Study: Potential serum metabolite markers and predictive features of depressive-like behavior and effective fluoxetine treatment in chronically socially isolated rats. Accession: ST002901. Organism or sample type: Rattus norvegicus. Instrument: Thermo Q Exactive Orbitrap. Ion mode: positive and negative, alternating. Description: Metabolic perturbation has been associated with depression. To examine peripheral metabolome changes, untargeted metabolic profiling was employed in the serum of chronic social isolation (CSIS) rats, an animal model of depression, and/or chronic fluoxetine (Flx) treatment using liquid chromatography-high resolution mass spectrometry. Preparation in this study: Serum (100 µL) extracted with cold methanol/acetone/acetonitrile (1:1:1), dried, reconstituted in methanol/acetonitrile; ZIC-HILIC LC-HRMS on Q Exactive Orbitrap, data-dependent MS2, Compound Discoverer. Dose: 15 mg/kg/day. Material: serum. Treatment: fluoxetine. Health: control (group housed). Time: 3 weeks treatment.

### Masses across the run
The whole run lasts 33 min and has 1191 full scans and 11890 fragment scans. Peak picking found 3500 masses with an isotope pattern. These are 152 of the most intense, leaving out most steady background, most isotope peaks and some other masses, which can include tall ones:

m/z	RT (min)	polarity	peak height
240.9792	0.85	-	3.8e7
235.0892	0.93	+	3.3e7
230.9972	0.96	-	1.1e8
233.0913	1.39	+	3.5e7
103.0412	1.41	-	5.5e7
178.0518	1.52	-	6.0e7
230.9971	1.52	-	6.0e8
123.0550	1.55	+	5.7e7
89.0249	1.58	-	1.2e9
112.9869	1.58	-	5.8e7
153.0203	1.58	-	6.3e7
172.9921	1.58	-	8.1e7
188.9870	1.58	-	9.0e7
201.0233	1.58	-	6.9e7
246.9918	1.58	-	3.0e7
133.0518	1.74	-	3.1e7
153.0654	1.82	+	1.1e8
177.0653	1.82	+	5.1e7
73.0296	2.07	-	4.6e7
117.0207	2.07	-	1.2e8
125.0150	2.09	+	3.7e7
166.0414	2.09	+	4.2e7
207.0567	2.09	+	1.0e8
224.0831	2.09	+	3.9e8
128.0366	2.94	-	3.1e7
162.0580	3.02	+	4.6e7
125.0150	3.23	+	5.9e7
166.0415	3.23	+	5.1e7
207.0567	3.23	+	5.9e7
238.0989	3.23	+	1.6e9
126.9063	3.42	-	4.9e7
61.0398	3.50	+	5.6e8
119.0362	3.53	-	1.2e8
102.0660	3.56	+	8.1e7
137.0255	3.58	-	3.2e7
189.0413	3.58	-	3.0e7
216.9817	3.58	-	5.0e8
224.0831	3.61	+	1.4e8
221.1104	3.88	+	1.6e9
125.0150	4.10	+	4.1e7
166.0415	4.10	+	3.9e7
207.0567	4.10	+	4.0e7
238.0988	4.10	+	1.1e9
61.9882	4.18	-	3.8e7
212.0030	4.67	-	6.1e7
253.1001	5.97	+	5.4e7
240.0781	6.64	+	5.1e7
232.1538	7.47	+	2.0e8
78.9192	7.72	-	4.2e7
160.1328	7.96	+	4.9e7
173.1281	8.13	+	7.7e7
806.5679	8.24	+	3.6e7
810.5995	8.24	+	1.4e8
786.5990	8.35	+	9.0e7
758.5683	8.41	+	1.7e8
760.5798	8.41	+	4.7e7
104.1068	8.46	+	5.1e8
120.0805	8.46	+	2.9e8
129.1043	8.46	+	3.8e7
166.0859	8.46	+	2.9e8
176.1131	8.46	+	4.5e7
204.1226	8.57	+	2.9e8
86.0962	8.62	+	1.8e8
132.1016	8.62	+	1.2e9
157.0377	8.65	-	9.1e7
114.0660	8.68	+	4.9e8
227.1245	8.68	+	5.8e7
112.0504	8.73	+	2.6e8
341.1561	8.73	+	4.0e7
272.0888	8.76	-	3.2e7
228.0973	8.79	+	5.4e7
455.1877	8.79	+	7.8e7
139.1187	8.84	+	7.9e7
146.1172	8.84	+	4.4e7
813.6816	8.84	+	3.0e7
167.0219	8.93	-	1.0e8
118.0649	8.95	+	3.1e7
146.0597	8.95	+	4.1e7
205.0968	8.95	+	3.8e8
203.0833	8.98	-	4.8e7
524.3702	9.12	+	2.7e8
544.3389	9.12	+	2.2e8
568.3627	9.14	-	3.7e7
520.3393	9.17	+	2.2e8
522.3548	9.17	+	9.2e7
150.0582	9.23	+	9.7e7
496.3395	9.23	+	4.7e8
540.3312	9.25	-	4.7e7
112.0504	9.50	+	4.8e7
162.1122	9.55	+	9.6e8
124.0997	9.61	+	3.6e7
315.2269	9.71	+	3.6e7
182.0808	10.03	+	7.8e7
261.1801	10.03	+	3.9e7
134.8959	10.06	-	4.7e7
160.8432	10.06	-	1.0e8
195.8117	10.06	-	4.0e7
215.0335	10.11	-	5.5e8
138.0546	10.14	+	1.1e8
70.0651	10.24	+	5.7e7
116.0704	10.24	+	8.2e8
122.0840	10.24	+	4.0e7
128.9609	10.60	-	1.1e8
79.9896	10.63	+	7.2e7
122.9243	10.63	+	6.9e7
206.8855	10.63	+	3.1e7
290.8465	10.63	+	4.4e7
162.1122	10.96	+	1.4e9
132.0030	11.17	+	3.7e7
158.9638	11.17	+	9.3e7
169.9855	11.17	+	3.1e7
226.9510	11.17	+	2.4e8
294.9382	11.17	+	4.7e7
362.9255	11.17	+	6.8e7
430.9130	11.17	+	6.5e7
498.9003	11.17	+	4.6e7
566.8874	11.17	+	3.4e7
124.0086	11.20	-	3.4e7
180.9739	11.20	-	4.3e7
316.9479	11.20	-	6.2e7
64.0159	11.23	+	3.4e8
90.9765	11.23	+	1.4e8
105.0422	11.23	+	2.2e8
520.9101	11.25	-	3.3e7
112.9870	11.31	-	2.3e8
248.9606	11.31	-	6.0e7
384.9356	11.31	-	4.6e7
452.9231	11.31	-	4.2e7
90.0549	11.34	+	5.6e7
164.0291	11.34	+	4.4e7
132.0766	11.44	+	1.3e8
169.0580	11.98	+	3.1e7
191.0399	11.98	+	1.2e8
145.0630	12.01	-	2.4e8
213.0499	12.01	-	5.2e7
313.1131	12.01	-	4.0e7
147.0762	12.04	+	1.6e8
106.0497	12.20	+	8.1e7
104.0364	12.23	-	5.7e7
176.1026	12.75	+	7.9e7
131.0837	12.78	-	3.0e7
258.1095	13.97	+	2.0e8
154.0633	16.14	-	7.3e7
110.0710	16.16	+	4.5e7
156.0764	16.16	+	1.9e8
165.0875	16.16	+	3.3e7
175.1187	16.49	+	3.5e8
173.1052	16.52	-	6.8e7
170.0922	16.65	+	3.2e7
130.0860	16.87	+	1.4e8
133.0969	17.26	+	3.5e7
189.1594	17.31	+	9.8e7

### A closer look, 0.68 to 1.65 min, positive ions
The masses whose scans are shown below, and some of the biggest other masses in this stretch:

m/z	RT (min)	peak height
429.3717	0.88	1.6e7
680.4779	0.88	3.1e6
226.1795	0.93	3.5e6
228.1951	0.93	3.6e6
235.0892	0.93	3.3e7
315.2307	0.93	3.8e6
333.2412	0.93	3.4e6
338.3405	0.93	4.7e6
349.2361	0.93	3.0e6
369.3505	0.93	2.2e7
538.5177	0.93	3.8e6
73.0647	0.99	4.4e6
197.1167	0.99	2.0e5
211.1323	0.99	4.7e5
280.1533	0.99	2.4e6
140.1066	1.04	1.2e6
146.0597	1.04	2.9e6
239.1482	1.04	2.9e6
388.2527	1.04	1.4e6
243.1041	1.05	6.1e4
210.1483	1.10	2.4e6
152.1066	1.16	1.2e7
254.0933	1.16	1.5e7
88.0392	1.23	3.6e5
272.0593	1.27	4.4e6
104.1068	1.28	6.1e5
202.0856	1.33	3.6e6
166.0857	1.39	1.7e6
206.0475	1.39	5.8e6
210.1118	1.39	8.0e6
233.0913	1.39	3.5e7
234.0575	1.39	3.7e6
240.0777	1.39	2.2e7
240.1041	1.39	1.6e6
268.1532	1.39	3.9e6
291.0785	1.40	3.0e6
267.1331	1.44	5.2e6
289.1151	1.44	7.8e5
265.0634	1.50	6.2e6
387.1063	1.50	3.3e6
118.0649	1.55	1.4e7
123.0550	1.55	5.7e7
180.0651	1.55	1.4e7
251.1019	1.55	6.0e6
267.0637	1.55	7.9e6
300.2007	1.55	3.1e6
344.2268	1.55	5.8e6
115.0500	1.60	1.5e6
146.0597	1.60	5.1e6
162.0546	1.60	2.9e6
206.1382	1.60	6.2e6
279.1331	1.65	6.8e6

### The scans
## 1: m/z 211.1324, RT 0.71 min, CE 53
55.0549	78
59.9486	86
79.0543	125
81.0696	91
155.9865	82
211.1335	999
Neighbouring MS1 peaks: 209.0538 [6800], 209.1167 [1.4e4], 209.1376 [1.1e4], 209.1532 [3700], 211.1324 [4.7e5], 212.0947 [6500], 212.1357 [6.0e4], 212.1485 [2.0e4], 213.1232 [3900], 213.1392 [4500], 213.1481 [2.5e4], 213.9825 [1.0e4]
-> The ion is C12H19O3+. Confidence 0.98.
Assigned peaks:
211.1335 C12H19O3+ precursor
81.0696 C6H9+
79.0543 C6H7+
55.0549 C4H7+

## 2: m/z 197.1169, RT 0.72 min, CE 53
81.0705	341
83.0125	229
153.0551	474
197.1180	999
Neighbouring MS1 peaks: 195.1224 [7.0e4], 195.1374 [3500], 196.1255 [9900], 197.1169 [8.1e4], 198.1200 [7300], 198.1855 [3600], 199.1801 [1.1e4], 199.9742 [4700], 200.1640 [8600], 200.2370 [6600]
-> The ion is C11H17O3+. Confidence 0.98.
Assigned peaks:
197.1180 C11H17O3+ precursor
153.0551 C8H9O3+
83.0125 C4H3O2+
81.0705 C6H9+

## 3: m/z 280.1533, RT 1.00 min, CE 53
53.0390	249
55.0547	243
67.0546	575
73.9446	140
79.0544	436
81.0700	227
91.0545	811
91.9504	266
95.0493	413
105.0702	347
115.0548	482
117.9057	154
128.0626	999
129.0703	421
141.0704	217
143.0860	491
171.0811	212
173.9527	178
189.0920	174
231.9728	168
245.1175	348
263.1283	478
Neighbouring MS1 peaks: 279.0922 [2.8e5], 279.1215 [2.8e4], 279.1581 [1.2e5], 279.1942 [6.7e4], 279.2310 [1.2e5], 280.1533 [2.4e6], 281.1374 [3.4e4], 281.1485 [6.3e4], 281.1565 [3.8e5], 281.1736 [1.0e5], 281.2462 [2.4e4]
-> C15H22NO4+; most likely C15H18O4 as [M+NH4]+. No structure assigned. Confidence 0.77.
Assigned peaks:
263.1283 C15H19O4+
245.1175 C15H17O3+
189.0920 C12H13O2+
171.0811 C12H11O+
143.0860 C11H11+
141.0704 C11H9+
129.0703 C10H9+
128.0626 C10H8+•
115.0548 C9H7+
105.0702 C8H9+
95.0493 C6H7O+
91.0545 C7H7+
81.0700 C6H9+
79.0544 C6H7+
67.0546 C5H7+
55.0547 C4H7+
53.0390 C4H5+

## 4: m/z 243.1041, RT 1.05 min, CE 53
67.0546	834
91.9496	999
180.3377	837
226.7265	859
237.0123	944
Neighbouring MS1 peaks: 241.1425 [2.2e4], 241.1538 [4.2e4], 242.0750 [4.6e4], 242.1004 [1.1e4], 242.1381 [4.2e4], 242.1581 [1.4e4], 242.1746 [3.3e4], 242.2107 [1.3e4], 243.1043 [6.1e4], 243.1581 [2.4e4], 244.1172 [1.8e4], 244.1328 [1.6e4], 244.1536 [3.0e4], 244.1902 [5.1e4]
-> The ion is C12H19O3S+. A better scan would help confirm this. Much of the strong signal is not assigned to this ion.

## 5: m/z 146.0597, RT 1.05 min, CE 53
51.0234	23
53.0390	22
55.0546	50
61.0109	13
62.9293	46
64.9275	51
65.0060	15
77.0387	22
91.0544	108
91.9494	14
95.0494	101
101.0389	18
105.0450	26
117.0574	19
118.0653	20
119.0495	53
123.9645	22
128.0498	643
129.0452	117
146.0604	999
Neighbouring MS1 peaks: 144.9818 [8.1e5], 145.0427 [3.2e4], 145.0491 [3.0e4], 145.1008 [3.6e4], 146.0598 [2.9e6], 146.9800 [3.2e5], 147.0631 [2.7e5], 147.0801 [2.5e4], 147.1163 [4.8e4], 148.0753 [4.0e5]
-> The ion is C9H8NO+. Confidence 1.00. Likely class: Isoquinolines and derivatives. Possibly formed in the source.
Assigned peaks:
146.0604 C9H8NO+ precursor
128.0498 C9H6N+
119.0495 C8H7O+
91.0544 C7H7+

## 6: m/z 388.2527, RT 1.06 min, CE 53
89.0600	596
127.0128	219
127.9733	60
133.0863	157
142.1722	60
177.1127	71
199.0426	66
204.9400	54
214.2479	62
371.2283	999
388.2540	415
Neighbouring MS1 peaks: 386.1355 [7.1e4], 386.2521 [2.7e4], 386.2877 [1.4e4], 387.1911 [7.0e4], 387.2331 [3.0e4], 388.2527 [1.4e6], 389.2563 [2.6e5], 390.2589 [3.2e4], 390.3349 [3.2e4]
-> Octaethylene glycol, OCCOCCOCCOCCOCCOCCOCCOCCO or a close isomer (C16H34O9, [M+NH4]+). Confidence 0.91. Likely class: Organooxygen compounds.
Assigned peaks:
388.2540 C16H38NO9+ precursor
371.2283 C16H35O9+
177.1127 C8H17O4+
133.0863 C6H13O3+
89.0600 C4H9O2+
Possible structures for C16H34O9 [M+NH4]+ (probability):
Octaethylene glycol, OCCOCCOCCOCCOCCOCCOCCOCCO, p=44%
not listed, p=56%

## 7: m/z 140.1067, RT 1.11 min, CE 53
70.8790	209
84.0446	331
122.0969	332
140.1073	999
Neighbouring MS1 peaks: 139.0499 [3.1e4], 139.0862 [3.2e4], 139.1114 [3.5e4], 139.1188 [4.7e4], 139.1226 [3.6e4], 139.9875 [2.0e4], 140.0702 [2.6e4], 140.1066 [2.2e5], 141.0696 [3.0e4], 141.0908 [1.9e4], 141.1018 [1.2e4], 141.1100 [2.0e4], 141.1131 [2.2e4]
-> The ion is C8H14NO+. Confidence 0.98.
Assigned peaks:
140.1073 C8H14NO+ precursor
122.0969 C8H12N+
84.0446 C4H6NO+

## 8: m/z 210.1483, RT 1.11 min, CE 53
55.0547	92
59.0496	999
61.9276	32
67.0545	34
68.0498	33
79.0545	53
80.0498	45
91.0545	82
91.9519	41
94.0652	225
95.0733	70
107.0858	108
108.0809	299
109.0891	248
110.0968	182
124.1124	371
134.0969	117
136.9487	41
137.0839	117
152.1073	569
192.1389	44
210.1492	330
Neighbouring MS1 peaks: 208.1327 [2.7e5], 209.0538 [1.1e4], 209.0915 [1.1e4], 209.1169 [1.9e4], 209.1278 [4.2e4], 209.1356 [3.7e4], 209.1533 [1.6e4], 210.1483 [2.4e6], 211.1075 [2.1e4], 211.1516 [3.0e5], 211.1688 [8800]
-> The ion is C12H20NO2+. Confidence 0.99.
Assigned peaks:
210.1492 C12H20NO2+ precursor
192.1389 C12H18NO+
152.1073 C9H14NO+
137.0839 C8H11NO+•
134.0969 C9H12N+
124.1124 C8H14N+
110.0968 C7H12N+
108.0809 C7H10N+
107.0858 C8H11+
94.0652 C6H8N+
91.0545 C7H7+
80.0498 C5H6N+
79.0545 C6H7+
59.0496 C3H7O+
55.0547 C4H7+

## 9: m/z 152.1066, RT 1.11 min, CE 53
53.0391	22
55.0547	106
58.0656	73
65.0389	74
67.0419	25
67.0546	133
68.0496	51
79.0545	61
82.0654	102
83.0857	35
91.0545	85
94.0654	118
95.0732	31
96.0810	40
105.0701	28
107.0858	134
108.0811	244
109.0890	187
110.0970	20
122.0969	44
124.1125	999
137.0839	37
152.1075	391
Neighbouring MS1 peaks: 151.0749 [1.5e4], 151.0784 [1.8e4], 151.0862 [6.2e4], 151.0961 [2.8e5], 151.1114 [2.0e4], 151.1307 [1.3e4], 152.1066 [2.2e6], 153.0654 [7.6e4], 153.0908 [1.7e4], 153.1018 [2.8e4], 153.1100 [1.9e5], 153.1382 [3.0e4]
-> The ion is C9H14NO+. Confidence 0.99.
Assigned peaks:
152.1075 C9H14NO+ precursor
124.1125 C8H14N+
122.0969 C8H12N+
108.0811 C7H10N+
107.0858 C8H11+
94.0654 C6H8N+
91.0545 C7H7+
82.0654 C5H8N+
79.0545 C6H7+
68.0496 C4H6N+
67.0546 C5H7+
65.0389 C5H5+
58.0656 C3H8N+
55.0547 C4H7+

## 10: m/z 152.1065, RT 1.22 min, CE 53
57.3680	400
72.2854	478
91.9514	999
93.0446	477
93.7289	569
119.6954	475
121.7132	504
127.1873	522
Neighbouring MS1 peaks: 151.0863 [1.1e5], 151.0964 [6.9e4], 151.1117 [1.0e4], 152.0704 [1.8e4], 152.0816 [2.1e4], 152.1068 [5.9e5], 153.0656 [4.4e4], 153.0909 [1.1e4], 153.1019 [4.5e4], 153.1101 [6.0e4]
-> Tentative composition C9H14NO+. A better scan would help confirm this. Much of the strong signal is not assigned to this ion.

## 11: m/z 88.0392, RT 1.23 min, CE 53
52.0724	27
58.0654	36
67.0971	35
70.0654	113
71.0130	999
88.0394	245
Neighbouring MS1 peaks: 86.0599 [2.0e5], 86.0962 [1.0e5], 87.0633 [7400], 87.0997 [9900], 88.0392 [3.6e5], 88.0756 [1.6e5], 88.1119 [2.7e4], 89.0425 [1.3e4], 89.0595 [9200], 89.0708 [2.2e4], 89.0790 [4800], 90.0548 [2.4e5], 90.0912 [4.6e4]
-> The ion is C3H6NO2+. Confidence 1.00.
Assigned peaks:
88.0394 C3H6NO2+ precursor
71.0130 C3H3O2+

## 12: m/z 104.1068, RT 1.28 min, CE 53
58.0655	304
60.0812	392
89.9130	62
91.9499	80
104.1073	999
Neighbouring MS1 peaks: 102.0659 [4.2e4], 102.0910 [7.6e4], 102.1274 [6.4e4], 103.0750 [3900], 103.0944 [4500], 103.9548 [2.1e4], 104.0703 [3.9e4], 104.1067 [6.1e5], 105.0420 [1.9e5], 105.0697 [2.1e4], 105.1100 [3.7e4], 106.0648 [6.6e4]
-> The ion is C5H14NO+. Confidence 1.00. Likely class: Organonitrogen compounds.
Assigned peaks:
104.1073 C5H14NO+ precursor
60.0812 C3H10N+
58.0655 C3H8N+

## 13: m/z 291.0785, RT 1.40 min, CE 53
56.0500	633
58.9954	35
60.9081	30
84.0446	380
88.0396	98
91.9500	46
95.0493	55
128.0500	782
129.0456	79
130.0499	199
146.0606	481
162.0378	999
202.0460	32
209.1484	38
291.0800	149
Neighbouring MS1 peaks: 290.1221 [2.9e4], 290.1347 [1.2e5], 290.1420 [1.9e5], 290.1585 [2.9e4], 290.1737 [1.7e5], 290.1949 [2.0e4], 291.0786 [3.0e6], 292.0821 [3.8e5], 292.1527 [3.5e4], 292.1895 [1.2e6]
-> Mass differences fit C5H7NO3 to 162.0378. Formula candidates: C14H15N2O3S+, score 0.44. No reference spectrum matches.

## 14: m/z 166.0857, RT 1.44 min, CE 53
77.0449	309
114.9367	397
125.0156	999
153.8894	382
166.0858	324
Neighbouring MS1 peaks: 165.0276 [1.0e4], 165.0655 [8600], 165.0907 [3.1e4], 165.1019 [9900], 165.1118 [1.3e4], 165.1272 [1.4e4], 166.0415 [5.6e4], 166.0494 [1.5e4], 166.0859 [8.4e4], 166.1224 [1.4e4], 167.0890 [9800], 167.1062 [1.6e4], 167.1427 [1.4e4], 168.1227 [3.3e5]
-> Tentative composition C9H12NO2+. Much of the strong signal is not assigned to this ion. The spectrum may be mixed.

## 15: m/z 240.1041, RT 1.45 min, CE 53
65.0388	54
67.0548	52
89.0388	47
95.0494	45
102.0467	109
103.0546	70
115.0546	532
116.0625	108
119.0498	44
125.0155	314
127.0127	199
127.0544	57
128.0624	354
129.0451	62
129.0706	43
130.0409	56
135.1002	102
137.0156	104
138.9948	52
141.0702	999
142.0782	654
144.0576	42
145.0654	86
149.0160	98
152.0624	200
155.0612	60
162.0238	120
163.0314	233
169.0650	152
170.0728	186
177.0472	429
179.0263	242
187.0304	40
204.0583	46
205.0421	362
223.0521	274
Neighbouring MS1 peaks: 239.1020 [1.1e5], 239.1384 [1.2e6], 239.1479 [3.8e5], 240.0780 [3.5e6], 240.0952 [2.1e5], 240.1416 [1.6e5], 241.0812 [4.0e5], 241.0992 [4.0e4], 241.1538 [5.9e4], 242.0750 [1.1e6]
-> No formula scored well. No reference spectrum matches. The spectrum may be mixed.

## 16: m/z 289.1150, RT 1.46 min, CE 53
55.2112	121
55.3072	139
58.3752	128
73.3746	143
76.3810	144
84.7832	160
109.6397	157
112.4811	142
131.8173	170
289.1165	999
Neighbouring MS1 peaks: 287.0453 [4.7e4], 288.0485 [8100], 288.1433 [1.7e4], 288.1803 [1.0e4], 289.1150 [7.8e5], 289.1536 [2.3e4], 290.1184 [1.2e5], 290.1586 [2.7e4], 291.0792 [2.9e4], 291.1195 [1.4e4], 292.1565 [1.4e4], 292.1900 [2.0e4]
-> Tentative composition C13H18N2NaO4+. This ion alone may not settle the call. Much of the strong signal is not assigned to this ion.

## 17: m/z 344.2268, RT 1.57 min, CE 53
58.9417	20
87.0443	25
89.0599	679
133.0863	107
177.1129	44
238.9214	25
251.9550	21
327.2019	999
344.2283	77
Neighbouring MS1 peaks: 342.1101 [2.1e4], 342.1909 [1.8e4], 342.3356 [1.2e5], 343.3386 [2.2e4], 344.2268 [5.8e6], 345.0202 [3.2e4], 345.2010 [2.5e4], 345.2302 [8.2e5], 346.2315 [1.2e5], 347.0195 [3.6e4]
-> Tentatively heptaethylene glycol, OCCOCCOCCOCCOCCOCCOCCO (C14H30O8, [M+NH4]+). Confidence 0.55. Likely class: Organooxygen compounds.
Assigned peaks:
344.2283 C14H34NO8+ precursor
327.2019 C14H31O8+
177.1129 C8H17O4+
133.0863 C6H13O3+
89.0599 C4H9O2+
Possible structures for C14H30O8 [M+NH4]+ (probability):
heptaethylene glycol, OCCOCCOCCOCCOCCOCCOCCO, p=55%
not listed, p=45%

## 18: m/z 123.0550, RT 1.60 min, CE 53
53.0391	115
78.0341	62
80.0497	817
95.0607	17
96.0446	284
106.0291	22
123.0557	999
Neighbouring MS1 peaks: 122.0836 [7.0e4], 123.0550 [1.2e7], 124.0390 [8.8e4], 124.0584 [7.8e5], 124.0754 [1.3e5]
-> [M+H]+ of Nicotinamide (C6H6N2O); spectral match. NC(=O)c1cccnc1. Class: Organoheterocyclic compounds / Pyridines and derivatives.
Assigned peaks:
123.0557 C6H7N2O+ precursor
106.0291 C6H4NO+
96.0446 C5H6NO+
80.0497 C5H6N+
78.0341 C5H4N+
53.0391 C4H5+

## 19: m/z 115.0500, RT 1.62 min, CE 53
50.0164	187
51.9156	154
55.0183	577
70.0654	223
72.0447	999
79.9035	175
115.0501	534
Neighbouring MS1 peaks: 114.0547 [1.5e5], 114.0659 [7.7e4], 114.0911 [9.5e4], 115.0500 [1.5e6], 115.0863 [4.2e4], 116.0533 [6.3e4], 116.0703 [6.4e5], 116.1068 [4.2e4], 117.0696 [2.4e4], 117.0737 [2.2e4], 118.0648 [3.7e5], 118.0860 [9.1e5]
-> C4H7N2O2+; most likely C4H6N2O2 as [M+H]+. No structure assigned. Confidence 0.83.
Assigned peaks:
115.0501 C4H7N2O2+ precursor
72.0447 C3H6NO+
55.0183 C3H3O+
Possible structures for C4H6N2O2 [M+H]+ (probability):
N-carbamoylprop-2-enamide, C=CC(=O)NC(N)=O, p=12%
5,6-Dihydrouracil, O=C1CCNC(=O)N1, p=7%
not listed, p=81%

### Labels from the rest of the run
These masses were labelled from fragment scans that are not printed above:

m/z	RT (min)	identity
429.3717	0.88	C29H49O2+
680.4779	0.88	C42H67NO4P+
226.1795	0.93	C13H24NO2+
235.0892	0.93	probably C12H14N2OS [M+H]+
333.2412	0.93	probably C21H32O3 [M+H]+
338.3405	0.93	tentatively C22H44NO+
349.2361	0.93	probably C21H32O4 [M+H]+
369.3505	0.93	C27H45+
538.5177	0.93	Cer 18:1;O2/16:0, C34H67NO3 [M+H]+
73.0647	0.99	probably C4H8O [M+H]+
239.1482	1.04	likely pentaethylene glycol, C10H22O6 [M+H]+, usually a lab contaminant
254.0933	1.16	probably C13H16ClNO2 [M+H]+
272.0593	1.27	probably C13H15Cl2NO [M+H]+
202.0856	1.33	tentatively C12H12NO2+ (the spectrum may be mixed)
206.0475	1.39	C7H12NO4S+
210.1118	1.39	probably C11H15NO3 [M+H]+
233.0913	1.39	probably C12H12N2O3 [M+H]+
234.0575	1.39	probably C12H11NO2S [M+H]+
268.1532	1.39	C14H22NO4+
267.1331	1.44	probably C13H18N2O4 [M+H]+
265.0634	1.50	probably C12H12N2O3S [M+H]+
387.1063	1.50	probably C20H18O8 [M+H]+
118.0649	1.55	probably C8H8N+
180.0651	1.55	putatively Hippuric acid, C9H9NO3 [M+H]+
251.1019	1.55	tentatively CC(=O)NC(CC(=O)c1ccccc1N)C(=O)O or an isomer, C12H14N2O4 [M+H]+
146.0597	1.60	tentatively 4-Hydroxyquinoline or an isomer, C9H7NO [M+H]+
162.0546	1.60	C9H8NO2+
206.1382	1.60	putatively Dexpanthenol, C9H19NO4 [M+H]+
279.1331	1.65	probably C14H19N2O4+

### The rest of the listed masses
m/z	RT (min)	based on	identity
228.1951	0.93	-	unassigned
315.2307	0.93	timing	probably [M+H-H2O]+ of the molecule that gives 333.2412 (C21H32O3)
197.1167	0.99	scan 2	C11H17O3+
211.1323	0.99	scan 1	C12H19O3+
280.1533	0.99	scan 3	probably C15H18O4 [M+NH4]+
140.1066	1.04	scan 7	C8H14NO+
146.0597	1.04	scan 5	C9H8NO+
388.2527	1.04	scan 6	Octaethylene glycol or an isomer, C16H34O9 [M+NH4]+, usually a lab contaminant
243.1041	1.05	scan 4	probably C12H19O3S+ (the spectrum may be mixed)
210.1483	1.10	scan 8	C12H20NO2+
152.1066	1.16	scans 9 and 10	C9H14NO+
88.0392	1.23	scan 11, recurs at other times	C3H6NO2+ (perhaps background, or a peak's tail)
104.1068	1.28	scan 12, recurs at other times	C5H14NO+ (perhaps background, or a peak's tail)
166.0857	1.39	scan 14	tentatively C9H12NO2+ (the spectrum may be mixed)
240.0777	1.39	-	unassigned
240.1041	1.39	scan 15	unassigned
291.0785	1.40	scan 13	unassigned
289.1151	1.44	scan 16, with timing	probably [M+Na]+ of the molecule that gives 267.1331 (C13H18N2O4)
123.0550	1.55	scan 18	putatively Nicotinamide, C6H6N2O [M+H]+
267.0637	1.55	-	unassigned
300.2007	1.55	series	likely a PEG-type polymer or detergent, one of a series 44.026 Da apart in neutral mass
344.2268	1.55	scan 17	tentatively heptaethylene glycol, C14H30O8 [M+NH4]+, usually a lab contaminant
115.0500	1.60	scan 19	probably C4H6N2O2 [M+H]+

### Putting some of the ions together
- At 0.93 min, 2 masses probably come from one molecule, C21H32O3: 333.2412 [M+H]+ and 315.2307 [M+H-H2O]+.
- At 1.44 min, 2 masses probably come from one molecule, C13H18N2O4: 267.1331 [M+H]+ and 289.1151 [M+Na]+.